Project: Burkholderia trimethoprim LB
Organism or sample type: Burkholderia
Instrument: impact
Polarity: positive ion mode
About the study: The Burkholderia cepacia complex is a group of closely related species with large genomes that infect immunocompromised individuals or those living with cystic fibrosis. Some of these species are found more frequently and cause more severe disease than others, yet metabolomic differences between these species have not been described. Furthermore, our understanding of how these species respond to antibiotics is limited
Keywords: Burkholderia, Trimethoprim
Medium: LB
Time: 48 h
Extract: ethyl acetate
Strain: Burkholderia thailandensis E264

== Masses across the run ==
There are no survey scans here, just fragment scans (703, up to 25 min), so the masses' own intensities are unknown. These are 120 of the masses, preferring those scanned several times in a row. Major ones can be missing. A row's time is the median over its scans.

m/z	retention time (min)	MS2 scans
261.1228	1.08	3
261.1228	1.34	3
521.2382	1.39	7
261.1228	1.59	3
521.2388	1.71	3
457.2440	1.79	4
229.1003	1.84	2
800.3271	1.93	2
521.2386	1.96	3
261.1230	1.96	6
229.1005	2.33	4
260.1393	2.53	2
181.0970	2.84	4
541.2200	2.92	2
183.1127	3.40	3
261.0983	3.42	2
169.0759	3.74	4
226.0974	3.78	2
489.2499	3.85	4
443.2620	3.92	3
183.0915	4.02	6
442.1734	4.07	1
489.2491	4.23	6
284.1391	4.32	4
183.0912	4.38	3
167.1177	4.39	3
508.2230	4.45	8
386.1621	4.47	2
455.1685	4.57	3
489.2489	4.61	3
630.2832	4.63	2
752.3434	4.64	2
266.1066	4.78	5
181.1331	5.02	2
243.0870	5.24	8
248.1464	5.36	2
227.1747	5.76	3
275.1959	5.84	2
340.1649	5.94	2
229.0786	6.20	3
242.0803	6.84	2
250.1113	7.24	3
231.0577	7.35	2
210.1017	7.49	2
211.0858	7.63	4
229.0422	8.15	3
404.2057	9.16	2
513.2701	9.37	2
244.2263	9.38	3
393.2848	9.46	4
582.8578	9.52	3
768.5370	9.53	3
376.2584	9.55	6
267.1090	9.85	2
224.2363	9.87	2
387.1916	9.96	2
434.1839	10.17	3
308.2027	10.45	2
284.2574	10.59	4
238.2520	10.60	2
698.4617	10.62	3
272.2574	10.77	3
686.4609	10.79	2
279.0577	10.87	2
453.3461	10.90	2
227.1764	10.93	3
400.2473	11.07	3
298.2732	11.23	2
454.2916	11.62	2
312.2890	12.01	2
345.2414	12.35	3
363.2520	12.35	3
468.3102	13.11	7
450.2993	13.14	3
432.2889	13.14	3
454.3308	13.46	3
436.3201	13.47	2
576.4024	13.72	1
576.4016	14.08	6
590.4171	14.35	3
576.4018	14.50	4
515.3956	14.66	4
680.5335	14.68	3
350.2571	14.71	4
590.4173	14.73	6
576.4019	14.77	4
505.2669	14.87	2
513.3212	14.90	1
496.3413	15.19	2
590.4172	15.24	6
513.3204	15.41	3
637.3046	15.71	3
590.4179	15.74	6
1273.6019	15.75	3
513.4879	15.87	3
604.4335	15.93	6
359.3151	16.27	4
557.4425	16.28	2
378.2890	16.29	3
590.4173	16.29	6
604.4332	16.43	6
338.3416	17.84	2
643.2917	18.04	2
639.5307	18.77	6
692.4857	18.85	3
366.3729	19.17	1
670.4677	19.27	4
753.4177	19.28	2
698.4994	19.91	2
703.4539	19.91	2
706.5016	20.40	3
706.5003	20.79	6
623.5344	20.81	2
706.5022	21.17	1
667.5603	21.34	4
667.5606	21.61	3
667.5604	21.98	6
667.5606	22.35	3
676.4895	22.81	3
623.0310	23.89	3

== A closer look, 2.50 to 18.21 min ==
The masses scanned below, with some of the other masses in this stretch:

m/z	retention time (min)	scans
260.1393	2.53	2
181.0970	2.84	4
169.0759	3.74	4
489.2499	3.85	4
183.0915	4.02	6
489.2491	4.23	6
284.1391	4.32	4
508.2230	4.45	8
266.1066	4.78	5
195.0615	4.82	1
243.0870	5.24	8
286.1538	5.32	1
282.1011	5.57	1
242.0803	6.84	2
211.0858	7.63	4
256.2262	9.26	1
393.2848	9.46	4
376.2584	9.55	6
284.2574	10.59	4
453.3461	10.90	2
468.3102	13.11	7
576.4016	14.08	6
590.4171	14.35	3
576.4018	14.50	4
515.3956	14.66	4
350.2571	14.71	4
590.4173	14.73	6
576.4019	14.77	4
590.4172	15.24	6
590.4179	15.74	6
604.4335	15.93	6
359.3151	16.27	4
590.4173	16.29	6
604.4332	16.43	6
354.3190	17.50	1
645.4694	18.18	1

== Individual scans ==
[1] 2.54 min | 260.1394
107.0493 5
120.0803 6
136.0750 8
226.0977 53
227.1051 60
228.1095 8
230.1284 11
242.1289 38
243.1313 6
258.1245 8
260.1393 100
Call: Ion C14H18N3O2+, likely [M+H]+ of C14H17N3O2; structure open. (p = 0.93)

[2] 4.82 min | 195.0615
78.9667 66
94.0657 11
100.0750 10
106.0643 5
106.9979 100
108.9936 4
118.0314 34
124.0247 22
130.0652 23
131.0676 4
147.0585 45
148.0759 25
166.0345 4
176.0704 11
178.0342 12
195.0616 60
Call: Ion C6H15N2OS2+, likely [M+H]+ of C6H14N2OS2; structure open. (p = 0.99). Likely class: Carboxylic acids and derivatives.
Structure candidates for C6H14N2OS2 [M+H]+, most likely first:
  22% CSSCCNC(=O)CCN (in silico)
  78% other

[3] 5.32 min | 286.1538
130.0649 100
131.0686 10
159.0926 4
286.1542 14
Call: Ion C16H20N3O2+, likely [M+H]+ of C16H19N3O2; structure open. (p = 0.91)

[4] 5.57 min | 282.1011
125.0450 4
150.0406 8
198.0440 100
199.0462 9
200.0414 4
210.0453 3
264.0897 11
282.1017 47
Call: Ion C11H16N5O2S+, likely [M+H]+ of C11H15N5O2S; structure open. (p = 0.90).
Structure candidates for C11H15N5O2S [M+H]+, most likely first:
  10% CSc1nc(NCC=C(C)CO)c2[nH]c(=O)[nH]c2n1 (in silico)
  90% other

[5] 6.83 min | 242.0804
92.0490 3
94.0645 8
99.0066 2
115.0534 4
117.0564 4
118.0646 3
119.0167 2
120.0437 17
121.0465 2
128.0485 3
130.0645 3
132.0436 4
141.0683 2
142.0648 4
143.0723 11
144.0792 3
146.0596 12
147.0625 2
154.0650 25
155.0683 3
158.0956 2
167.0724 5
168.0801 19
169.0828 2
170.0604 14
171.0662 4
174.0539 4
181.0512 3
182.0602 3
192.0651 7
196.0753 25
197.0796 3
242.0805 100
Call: Ion C14H12NO3+, likely [M+H]+ of C14H11NO3; structure open. (p = 0.84)

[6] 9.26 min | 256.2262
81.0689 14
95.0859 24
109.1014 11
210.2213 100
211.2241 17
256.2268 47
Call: Ion C15H30NO2+, likely [M+H]+ of C15H29NO2; structure open. (p = 0.98)

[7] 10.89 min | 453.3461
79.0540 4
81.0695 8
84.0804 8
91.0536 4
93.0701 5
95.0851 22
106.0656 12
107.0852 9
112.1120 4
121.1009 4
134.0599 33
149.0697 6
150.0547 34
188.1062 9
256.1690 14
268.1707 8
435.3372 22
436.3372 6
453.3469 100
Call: Ion formula C29H45N2O2+; adduct and structure open. (p = 0.98)

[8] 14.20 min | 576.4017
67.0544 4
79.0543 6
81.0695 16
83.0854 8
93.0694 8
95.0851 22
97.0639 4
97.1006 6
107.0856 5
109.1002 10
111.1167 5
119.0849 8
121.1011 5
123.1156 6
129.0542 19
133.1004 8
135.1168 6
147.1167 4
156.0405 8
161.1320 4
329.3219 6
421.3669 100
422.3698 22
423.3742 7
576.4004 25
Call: Ion formula probably C30H59NO7P+. (p = 0.61)

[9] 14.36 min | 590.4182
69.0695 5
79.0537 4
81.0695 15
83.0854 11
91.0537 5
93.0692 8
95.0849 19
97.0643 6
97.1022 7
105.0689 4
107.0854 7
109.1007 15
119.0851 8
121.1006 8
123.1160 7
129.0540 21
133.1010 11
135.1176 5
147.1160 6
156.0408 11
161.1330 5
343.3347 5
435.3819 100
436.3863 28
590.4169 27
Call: A weak lead: LPE 26:2, C31H60NO7P, [M+H]+. (p = 0.68)

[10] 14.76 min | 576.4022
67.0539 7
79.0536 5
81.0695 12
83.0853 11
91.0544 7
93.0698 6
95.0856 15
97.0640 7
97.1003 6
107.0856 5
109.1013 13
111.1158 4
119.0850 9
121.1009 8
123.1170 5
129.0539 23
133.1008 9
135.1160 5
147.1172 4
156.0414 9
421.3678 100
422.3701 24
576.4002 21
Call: Ion formula probably C30H59NO7P+. (p = 0.61)

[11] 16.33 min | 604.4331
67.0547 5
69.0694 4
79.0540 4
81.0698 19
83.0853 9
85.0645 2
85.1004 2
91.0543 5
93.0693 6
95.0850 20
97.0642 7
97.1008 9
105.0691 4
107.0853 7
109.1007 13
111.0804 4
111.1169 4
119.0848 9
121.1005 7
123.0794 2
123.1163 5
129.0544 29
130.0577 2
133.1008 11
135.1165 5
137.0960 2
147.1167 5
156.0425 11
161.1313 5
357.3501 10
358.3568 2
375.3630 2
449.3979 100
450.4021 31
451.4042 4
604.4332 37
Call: Ion C32H63NO7P+, likely [M+H]+ of C32H62NO7P; structure open. (p = 0.83). Likely class: Glycerophospholipids.
Structure candidates for C32H62NO7P [M+H]+, most likely first:
  18% CCCCCCCCCCCCCCCCC=CCCC=CCCCC(=O)OCC(O)COP(=O)(O)OCCNC (in silico)
  82% other

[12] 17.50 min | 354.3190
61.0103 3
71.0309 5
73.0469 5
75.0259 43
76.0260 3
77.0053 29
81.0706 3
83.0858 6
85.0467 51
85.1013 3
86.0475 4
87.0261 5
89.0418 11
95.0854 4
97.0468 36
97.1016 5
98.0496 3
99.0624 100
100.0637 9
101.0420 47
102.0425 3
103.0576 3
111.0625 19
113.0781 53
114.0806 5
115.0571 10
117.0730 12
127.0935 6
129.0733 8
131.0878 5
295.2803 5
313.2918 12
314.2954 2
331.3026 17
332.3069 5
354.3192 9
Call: Low-mass fragments fit 97.1016 C7H13+, 83.0858 C6H11+. No confident formula. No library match.

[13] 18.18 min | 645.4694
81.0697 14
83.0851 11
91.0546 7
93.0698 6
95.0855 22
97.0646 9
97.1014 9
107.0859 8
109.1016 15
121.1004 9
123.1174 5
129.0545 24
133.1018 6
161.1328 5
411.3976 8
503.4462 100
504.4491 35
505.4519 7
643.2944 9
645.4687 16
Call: Ion formula probably C37H66NaO7+. (p = 0.52)

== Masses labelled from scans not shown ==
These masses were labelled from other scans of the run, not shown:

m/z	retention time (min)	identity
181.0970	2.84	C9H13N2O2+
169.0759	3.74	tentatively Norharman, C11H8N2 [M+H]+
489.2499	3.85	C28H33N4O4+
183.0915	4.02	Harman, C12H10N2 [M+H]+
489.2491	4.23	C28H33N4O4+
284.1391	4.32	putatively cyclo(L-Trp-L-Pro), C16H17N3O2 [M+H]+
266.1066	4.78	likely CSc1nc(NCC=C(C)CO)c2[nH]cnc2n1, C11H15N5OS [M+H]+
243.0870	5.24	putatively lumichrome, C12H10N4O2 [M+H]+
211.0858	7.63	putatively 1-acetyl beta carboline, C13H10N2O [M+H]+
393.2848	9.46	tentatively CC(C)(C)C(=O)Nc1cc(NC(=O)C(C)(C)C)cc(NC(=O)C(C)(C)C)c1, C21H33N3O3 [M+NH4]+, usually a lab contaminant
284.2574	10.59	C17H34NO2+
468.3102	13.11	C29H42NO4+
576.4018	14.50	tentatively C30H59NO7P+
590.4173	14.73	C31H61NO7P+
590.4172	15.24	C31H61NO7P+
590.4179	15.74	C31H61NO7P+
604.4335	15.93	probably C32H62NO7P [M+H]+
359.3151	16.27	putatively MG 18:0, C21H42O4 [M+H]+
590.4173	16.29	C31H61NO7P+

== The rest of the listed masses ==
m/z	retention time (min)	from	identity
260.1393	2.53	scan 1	probably C14H17N3O2 [M+H]+
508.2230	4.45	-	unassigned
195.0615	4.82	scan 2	probably C6H14N2OS2 [M+H]+
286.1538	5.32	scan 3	probably C16H19N3O2 [M+H]+
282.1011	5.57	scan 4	probably C11H15N5O2S [M+H]+
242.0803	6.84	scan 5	probably C14H11NO3 [M+H]+
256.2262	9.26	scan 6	probably C15H29NO2 [M+H]+
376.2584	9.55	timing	probably [M+H]+ of the molecule that gives 393.2848 (C21H33N3O3), usually a lab contaminant
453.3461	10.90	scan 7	C29H45N2O2+
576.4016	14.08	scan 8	tentatively C30H59NO7P+
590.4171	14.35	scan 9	tentatively LPE 26:2, C31H60NO7P [M+H]+
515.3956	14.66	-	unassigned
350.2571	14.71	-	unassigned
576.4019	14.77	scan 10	tentatively C30H59NO7P+
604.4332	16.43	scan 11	probably C32H62NO7P [M+H]+
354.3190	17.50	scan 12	unassigned
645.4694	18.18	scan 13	tentatively C37H66NaO7+

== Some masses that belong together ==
- At 9.46 min, 2 masses probably come from one molecule, tentatively CC(C)(C)C(=O)Nc1cc(NC(=O)C(C)(C)C)cc(NC(=O)C(C)(C)C)c1 (C21H33N3O3), usually a lab contaminant: 393.2848 [M+NH4]+ and 376.2584 [M+H]+.